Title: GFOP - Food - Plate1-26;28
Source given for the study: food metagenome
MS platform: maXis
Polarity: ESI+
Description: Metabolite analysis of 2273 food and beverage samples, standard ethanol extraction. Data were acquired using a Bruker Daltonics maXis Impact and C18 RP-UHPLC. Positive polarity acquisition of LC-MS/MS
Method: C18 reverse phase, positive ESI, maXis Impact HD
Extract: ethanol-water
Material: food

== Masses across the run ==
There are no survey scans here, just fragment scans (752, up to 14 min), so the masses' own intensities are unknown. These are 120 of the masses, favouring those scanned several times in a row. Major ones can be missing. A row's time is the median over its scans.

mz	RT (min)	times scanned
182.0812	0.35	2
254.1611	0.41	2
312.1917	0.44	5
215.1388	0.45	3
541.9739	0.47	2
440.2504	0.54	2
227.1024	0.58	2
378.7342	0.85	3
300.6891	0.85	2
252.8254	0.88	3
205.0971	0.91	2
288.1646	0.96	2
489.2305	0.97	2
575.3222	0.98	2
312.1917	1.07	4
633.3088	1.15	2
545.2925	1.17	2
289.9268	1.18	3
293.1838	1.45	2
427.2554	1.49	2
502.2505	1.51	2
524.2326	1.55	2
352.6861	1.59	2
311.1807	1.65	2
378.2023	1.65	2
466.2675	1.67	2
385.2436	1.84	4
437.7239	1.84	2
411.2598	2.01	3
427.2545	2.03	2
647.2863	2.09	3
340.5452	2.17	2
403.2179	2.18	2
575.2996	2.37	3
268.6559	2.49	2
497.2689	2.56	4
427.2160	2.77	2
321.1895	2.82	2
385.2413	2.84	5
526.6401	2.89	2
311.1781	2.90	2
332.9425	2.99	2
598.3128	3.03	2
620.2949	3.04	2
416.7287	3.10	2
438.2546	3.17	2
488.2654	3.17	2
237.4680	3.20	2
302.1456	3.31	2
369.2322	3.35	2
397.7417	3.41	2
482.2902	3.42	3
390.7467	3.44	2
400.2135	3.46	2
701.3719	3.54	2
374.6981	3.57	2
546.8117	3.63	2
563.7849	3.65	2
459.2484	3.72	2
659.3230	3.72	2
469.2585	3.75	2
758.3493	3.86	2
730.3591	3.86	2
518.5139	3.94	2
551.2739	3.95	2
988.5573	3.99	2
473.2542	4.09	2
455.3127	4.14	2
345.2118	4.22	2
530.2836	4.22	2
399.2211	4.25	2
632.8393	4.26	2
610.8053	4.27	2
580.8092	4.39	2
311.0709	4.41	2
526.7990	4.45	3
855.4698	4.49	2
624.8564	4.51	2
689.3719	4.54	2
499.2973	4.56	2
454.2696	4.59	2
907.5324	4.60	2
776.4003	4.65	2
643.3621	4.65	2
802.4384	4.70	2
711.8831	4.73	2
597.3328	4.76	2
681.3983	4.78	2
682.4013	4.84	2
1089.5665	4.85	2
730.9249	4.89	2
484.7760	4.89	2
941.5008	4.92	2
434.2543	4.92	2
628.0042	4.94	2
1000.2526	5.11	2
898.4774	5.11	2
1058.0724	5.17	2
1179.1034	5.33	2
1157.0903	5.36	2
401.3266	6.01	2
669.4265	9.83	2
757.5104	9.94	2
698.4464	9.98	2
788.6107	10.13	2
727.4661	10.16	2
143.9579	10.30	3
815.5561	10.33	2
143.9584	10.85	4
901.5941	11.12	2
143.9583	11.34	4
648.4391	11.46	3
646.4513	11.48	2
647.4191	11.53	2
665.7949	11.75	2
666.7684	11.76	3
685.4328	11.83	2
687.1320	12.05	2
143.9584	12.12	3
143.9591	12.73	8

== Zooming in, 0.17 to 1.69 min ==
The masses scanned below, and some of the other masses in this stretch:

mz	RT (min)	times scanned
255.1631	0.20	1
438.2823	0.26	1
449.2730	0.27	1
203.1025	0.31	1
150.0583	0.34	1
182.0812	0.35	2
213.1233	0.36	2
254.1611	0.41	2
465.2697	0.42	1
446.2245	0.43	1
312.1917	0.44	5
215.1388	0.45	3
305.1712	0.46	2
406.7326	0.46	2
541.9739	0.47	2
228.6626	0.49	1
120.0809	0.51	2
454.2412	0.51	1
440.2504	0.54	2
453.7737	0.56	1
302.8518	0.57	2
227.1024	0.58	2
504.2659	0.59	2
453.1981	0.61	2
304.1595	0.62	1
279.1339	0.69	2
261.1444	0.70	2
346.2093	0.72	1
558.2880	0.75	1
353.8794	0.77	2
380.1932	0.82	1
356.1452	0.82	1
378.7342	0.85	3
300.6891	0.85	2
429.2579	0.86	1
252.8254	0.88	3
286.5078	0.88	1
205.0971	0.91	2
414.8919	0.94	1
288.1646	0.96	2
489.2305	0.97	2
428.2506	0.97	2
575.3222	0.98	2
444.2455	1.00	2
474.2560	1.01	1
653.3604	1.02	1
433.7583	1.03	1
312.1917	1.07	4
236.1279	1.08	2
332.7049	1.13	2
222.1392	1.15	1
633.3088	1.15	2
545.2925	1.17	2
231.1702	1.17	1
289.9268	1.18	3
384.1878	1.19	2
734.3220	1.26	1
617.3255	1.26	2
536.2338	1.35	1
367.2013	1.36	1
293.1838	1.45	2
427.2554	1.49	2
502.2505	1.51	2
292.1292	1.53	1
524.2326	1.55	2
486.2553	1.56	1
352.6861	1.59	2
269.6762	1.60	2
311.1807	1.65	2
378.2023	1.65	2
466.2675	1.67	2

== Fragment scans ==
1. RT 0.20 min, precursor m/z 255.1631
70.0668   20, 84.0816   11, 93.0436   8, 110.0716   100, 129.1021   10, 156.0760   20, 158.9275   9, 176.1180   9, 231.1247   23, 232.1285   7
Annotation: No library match. No formula scored well. Fragments with one fitting formula: 84.0816 C5H10N+.

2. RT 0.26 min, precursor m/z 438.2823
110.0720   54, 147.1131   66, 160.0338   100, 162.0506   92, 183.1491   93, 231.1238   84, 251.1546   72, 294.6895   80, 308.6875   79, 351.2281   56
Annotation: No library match. No formula scored well.

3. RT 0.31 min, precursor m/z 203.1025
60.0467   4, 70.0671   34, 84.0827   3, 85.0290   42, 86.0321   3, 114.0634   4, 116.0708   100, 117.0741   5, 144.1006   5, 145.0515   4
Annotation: Ion formula probably C8H15N2O4+. The call may need more than this one scan.
Peak assignments: 85.0290 = C4H5O2+; 116.0708 = C5H10NO2+ loss of C3H5NO2
Structure candidates for C8H14N2O4 [M+H]+, most likely first: Ser-Pro, NC(CO)C(=O)N1CCCC1C(=O)O: 0.47; something else: 0.53

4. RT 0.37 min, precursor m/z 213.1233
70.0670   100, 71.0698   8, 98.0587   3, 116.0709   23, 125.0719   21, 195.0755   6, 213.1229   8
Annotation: Composition C10H17N2O3+; not identified further. A better scan would help confirm this. Much of the strong signal is not assigned to this ion.

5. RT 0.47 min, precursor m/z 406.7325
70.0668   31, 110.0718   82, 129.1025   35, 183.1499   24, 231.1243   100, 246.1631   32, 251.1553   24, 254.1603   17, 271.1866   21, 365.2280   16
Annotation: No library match. No formula scored well.

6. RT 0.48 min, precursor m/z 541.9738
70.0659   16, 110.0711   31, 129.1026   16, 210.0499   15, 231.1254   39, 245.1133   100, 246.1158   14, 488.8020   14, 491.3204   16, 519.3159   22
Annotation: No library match. No formula scored well. Fragments with one fitting formula: 129.1026 C6H13N2O+, 70.0659 C4H8N+.

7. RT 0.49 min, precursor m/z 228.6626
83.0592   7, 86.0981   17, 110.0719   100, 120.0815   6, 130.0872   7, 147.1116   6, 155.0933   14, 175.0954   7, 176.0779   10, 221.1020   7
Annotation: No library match. No formula scored well.

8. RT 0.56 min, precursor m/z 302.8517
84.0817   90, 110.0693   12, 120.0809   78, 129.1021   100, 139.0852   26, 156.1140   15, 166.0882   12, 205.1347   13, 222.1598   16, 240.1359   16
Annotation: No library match. No formula scored well. Fragments with one fitting formula: 84.0817 C5H10N+.

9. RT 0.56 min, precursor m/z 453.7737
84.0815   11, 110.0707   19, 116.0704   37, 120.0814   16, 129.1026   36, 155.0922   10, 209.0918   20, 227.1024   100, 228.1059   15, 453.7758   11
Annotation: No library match. No formula scored well. Fragments with one fitting formula: 155.0922 C6H11N4O+, 129.1026 C6H13N2O+, 120.0814 C8H10N+, 116.0704 C5H10NO2+, 110.0707 C5H8N3+, 84.0815 C5H10N+.

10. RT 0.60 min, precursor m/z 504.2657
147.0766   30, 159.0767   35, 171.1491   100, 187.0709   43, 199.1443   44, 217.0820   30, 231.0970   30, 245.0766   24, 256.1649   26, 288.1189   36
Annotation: Likely formula C21H37N5O9 ([M+H]+, ion C21H38N5O9+).
Peak assignments: 147.0766 = C5H11N2O3+; 159.0767 = C6H11N2O3+; 171.1491 = C9H19N2O+; 187.0709 = C7H11N2O4+; 199.1443 = C10H19N2O2+; 217.0820 = C8H13N2O5+; 231.0970 = C9H15N2O5+; 245.0766 = C9H13N2O6+; 256.1649 = C12H22N3O3+; 288.1189 = C11H18N3O6+
Structure candidates for C21H37N5O9 [M+H]+, most likely first: CC(C)C(N)C(=O)NC(C(=O)NCC(=O)NC(CCC(=O)O)C(=O)NC(C(=O)O)C(C)O)C(C)C (in silico): 0.12; something else: 0.88

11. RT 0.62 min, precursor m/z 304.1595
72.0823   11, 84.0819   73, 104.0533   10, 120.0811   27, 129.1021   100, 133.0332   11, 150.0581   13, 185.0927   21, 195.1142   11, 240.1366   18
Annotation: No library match. No formula scored well. Fragments with one fitting formula: 120.0811 C8H10N+.

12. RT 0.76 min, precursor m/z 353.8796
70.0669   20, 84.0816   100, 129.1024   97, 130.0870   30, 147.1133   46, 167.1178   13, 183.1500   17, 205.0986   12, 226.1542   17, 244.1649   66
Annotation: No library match. No formula scored well. Fragments with one fitting formula: 130.0870 C6H12NO2+, 84.0816 C5H10N+.

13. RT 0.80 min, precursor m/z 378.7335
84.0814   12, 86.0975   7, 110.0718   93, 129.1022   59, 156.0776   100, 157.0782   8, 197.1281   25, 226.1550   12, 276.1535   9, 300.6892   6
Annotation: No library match. No formula scored well. Fragments with one fitting formula: 84.0814 C5H10N+.

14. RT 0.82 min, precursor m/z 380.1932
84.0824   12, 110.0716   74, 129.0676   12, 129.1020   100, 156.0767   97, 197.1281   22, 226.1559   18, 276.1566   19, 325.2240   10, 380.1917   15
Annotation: Ion formula probably C17H26N5O5+. A better scan would help confirm this.
Peak assignments: 110.0716 = C5H8N3+; 129.1020 = C6H13N2O+; 156.0767 = C6H10N3O2+; 197.1281 = C10H17N2O2+; 226.1559 = C11H20N3O2+; 276.1566 = C11H22N3O5+; 380.1917 = precursor

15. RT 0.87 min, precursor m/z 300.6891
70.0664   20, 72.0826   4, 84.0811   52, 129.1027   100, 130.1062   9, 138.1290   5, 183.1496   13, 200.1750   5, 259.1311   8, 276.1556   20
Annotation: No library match. No formula scored well. Fragments with one fitting formula: 84.0811 C5H10N+.

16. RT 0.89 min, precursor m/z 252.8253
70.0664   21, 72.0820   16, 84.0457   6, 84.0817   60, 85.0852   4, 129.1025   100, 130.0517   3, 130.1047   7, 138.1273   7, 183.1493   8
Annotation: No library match. No formula scored well.

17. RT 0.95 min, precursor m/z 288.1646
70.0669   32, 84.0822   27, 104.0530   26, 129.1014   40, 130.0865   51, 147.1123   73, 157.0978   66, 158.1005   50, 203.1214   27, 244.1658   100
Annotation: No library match. No formula scored well. Fragments with one fitting formula: 147.1123 C6H15N2O2+, 130.0865 C6H12NO2+.

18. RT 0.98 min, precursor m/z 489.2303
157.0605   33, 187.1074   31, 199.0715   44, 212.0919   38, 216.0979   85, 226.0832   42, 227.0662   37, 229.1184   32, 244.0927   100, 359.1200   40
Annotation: Tentatively CCC(C)C(NC(=O)C(CC(N)=O)NC(=O)C(CCC(=O)O)NC(=O)C(N)CC(N)=O)C(=O)O or a related isomer (C19H32N6O9, [M+H]+).
Peak assignments: 157.0605 = C6H9N2O3+; 187.1074 = C8H15N2O3+; 216.0979 = C8H14N3O4+; 226.0832 = C9H12N3O4+; 244.0927 = C9H14N3O5+; 359.1200 = C13H19N4O8+
Structure candidates for C19H32N6O9 [M+H]+, most likely first: CCC(C)C(NC(=O)C(CC(N)=O)NC(=O)C(CCC(=O)O)NC(=O)C(N)CC(N)=O)C(=O)O: 0.25; CC(C)CC(NC(=O)C(CC(N)=O)NC(=O)C(CCC(=O)O)NC(=O)C(N)CC(N)=O)C(=O)O (in silico): 0.08; something else: 0.67

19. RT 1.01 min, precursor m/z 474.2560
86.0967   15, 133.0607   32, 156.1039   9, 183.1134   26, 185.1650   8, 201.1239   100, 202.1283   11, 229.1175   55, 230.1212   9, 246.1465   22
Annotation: Composition C20H36N5O8+; not identified further.
Peak assignments: 86.0967 = C5H12N+; 133.0607 = C4H9N2O3+; 183.1134 = C9H15N2O2+; 185.1650 = C10H21N2O+; 201.1239 = C9H17N2O3+; 229.1175 = C10H17N2O4+

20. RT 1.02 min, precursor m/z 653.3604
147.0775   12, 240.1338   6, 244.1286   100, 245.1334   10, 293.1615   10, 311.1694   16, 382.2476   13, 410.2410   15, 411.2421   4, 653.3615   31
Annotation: Likely formula C29H48N8O9 ([M+H]+, ion C29H49N8O9+).
Peak assignments: 147.0775 = C5H11N2O3+; 240.1338 = C11H18N3O3+; 244.1286 = C10H18N3O4+; 293.1615 = C14H21N4O3+; 382.2476 = C23H32N3O2+; 653.3615 = precursor

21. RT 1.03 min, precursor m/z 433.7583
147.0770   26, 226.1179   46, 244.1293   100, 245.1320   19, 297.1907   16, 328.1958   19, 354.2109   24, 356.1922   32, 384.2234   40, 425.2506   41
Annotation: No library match. No formula scored well.

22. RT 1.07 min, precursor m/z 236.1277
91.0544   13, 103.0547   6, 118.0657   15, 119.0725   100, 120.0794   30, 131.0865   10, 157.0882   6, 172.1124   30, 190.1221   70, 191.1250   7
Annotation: Likely formula C13H17NO3 ([M+H]+, ion C13H18NO3+). Likely class: Carboxylic acids and derivatives.
Peak assignments: 91.0544 = C7H7+; 103.0547 = C8H7+; 118.0657 = C8H8N+; 119.0725 = C8H9N+•; 131.0865 = C10H11+; 172.1124 = C12H14N+ loss of CH2O2 + H2O; 190.1221 = C12H16NO+ loss of CH2O2
Structure candidates for C13H17NO3 [M+H]+, most likely first: CC(=O)C(C)NC(Cc1ccccc1)C(=O)O (in silico): 0.19; something else: 0.81

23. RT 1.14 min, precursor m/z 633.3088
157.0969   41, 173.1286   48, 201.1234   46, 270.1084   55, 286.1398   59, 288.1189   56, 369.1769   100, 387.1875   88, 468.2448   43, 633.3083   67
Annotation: Likely formula C26H44N6O12 ([M+H]+, ion C26H45N6O12+). Likely class: Carboxylic acids and derivatives.
Peak assignments: 157.0969 = C7H13N2O2+; 173.1286 = C8H17N2O2+; 201.1234 = C9H17N2O3+; 270.1084 = C11H16N3O5+; 286.1398 = C12H20N3O5+; 288.1189 = C11H18N3O6+; 633.3083 = precursor
Structure candidates for C26H44N6O12 [M+H]+, most likely first: CC(C)C(N)C(=O)NCC(=O)NC(CCC(=O)O)C(=O)NC(C(=O)NC(C(=O)NC(CCC(=O)O)C(=O)O)C(C)C)C(C)O (in silico): 0.15; something else: 0.85

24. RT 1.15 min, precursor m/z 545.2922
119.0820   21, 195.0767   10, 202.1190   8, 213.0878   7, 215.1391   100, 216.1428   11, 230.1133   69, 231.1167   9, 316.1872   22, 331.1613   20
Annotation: Likely formula C23H40N6O9 ([M+H]+, ion C23H41N6O9+). Likely class: Carboxylic acids and derivatives.
Peak assignments: 119.0820 = C4H11N2O2+; 195.0767 = C9H11N2O3+; 202.1190 = C8H16N3O3+; 215.1391 = C10H19N2O3+; 230.1133 = C9H16N3O4+; 316.1872 = C14H26N3O5+; 331.1613 = C13H23N4O6+
Structure candidates for C23H40N6O9 [M+H]+, most likely first: CC(C)C(NC(=O)C1CCCN1C(=O)C(NC(=O)C(CCC(N)=O)NC(=O)C(N)C(C)O)C(C)O)C(=O)O (in silico): 0.22; something else: 0.78

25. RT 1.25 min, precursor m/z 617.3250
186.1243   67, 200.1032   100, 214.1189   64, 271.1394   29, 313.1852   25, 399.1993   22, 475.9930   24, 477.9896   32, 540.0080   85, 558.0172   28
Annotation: Likely formula C25H44N8O10 ([M+H]+, ion C25H45N8O10+).
Peak assignments: 186.1243 = C8H16N3O2+; 200.1032 = C8H14N3O3+; 214.1189 = C9H16N3O3+

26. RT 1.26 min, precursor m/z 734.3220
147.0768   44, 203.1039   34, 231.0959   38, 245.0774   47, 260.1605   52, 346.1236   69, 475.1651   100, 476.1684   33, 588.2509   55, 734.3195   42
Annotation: Likely formula C29H47N7O15 ([M+H]+, ion C29H48N7O15+).
Peak assignments: 147.0768 = C5H11N2O3+; 734.3195 = precursor

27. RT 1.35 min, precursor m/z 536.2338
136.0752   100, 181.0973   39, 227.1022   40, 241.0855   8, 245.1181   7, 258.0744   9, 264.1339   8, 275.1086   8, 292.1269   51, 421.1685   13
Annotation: Likely formula C24H33N5O9 ([M+H]+, ion C24H34N5O9+).
Peak assignments: 136.0752 = C8H10NO+; 181.0973 = C9H13N2O2+; 227.1022 = C10H15N2O4+; 241.0855 = C15H13O3+; 245.1181 = C15H17O3+; 264.1339 = C13H18N3O3+; 275.1086 = C7H19N2O9+
Structure candidates for C24H33N5O9 [M+H]+, most likely first: NC(=O)CCC(NC(=O)C(N)Cc1ccc(O)cc1)C(=O)NC(CCC(=O)O)C(=O)N1CCCC1C(=O)O (in silico): 0.23; something else: 0.77

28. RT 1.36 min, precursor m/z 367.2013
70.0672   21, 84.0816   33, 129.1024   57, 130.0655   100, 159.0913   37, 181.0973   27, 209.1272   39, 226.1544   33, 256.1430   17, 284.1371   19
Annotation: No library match. No formula scored well. Fragments with one fitting formula: 159.0913 C10H11N2+, 130.0655 C9H8N+, 84.0816 C5H10N+.

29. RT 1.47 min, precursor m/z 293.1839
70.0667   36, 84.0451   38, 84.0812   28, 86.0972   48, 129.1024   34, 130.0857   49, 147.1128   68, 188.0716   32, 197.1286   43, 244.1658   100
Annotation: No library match. No formula scored well. Fragments with one fitting formula: 86.0972 C5H12N+, 84.0812 C5H10N+, 84.0451 C4H6NO+.

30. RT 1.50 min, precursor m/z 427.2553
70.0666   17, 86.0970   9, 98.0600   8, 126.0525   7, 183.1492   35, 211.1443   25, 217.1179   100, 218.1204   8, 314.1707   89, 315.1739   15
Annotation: Likely formula C20H34N4O6 ([M+H]+, ion C20H35N4O6+). Likely class: Polypeptides.
Peak assignments: 86.0970 = C5H12N+; 98.0600 = C5H8NO+; 183.1492 = C10H19N2O+; 211.1443 = C11H19N2O2+; 217.1179 = C9H17N2O4+; 314.1707 = C14H24N3O5+
Structure candidates for C20H34N4O6 [M+H]+, most likely first: CC(C)CC(N)C(=O)N1CCCC1C(=O)N1CCCC1C(=O)NC(C(=O)O)C(C)O (in silico): 0.12; CCC(C)C(N)C(=O)N1CCCC1C(=O)N1CCCC1C(=O)NC(C(=O)O)C(C)O (in silico): 0.08; something else: 0.80

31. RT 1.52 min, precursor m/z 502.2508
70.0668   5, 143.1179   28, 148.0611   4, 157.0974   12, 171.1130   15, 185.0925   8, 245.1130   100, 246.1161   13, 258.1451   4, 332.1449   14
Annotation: Likely formula C21H35N5O9 ([M+H]+, ion C21H36N5O9+). Likely class: Polypeptides.
Peak assignments: 143.1179 = C7H15N2O+; 157.0974 = C7H13N2O2+; 171.1130 = C8H15N2O2+; 185.0925 = C8H13N2O3+; 245.1130 = C10H17N2O5+; 332.1449 = C13H22N3O7+

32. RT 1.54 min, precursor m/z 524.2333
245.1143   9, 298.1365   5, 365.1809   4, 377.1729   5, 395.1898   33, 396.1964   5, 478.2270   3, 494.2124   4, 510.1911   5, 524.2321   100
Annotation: Appears at about the same time as scan 31, and the two masses fit one molecule, C21H35N5O9, as [M+H]+ there and [M+Na]+ here. So this ion is probably C21H35N5NaO9+.
Peak assignments: 377.1729 = C19H25N2O6+; 395.1898 = C16H28N4NaO6+; 478.2270 = C20H33N5NaO7+ loss of CH2O2; 524.2321 = precursor

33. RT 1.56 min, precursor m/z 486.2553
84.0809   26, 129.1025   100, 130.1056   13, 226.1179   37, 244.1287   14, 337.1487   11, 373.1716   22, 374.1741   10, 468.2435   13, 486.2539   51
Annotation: Ion formula probably C21H36N5O8+.
Peak assignments: 84.0809 = C5H10N+; 129.1025 = C6H13N2O+; 226.1179 = C10H16N3O3+; 244.1287 = C10H18N3O4+; 337.1487 = C15H21N4O5+; 373.1716 = C15H25N4O7+; 468.2435 = C21H34N5O7+ loss of H2O; 486.2539 = precursor

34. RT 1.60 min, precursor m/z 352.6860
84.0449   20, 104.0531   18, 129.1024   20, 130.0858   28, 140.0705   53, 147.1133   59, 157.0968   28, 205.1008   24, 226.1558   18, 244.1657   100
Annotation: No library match. No formula scored well. Fragments with one fitting formula: 84.0449 C4H6NO+.

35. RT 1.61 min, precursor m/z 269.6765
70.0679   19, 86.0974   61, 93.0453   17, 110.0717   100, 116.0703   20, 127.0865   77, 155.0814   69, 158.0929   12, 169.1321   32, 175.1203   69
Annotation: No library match. No formula scored well.

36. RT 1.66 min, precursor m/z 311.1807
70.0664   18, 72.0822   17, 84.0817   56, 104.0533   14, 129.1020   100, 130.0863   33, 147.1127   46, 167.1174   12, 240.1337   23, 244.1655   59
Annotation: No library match. No formula scored well. Fragments with one fitting formula: 147.1127 C6H15N2O2+, 84.0817 C5H10N+.

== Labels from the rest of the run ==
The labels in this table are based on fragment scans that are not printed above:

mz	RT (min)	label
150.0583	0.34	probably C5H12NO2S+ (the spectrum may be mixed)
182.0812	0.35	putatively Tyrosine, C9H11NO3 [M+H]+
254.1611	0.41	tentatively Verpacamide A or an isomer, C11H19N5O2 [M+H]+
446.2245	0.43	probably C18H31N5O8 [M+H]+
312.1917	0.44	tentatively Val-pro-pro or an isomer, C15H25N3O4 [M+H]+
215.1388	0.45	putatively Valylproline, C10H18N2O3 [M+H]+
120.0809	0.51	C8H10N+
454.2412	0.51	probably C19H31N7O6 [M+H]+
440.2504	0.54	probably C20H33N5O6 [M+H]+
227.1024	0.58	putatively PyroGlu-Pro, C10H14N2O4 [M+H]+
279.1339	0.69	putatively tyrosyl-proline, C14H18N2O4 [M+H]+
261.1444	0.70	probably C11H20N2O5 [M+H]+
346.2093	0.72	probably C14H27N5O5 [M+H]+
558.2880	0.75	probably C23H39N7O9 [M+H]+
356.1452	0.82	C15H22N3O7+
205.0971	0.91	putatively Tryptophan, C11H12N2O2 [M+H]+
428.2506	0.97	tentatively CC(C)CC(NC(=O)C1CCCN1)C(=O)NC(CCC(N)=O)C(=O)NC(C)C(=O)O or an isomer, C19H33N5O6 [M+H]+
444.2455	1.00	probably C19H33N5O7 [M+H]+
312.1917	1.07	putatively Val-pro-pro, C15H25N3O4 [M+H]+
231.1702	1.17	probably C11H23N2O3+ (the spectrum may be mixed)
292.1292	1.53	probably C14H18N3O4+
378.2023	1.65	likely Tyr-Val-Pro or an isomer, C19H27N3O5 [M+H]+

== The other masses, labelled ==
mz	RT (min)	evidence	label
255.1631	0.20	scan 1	unknown
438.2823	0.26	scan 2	unknown
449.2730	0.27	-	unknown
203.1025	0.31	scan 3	tentatively C8H15N2O4+
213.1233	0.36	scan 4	probably C10H17N2O3+ (the spectrum may be mixed)
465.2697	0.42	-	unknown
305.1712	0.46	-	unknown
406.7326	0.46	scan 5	unknown
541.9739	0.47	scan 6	unknown
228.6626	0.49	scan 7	unknown
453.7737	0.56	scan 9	unknown
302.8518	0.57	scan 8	unknown
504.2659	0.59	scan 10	probably C21H37N5O9 [M+H]+
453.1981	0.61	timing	probably [2M+H]+ of the molecule that gives 227.1024 (putatively PyroGlu-Pro)
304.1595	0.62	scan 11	unknown
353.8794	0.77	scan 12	unknown
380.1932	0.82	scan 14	tentatively C17H26N5O5+
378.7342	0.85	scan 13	unknown
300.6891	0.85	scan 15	unknown
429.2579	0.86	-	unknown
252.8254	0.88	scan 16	unknown
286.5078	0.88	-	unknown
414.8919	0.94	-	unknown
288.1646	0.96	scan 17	unknown
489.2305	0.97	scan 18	tentatively CCC(C)C(NC(=O)C(CC(N)=O)NC(=O)C(CCC(=O)O)NC(=O)C(N)CC(N)=O)C(=O)O or an isomer, C19H32N6O9 [M+H]+
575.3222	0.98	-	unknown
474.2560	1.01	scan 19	C20H36N5O8+
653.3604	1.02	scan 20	probably C29H48N8O9 [M+H]+
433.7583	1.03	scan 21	unknown
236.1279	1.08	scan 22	probably C13H17NO3 [M+H]+
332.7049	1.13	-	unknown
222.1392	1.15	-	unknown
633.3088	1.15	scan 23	probably C26H44N6O12 [M+H]+
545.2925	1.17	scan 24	probably C23H40N6O9 [M+H]+
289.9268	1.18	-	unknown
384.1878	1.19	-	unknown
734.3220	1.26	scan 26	probably C29H47N7O15 [M+H]+
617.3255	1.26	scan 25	probably C25H44N8O10 [M+H]+
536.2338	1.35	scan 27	probably C24H33N5O9 [M+H]+
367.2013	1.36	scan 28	unknown
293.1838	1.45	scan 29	unknown
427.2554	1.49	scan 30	probably C20H34N4O6 [M+H]+
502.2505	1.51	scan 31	probably C21H35N5O9 [M+H]+
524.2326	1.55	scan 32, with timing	probably [M+Na]+ of the molecule that gives 502.2505 (C21H35N5O9)
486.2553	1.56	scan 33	tentatively C21H36N5O8+
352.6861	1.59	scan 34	unknown
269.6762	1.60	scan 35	unknown
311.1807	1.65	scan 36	unknown
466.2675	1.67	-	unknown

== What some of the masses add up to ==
- At 0.58 min, 2 masses probably come from one molecule, putatively PyroGlu-Pro (C10H14N2O4): 227.1024 [M+H]+ and 453.1981 [2M+H]+.
- At 1.51 min, 2 masses probably come from one molecule, C21H35N5O9: 502.2505 [M+H]+ and 524.2326 [M+Na]+.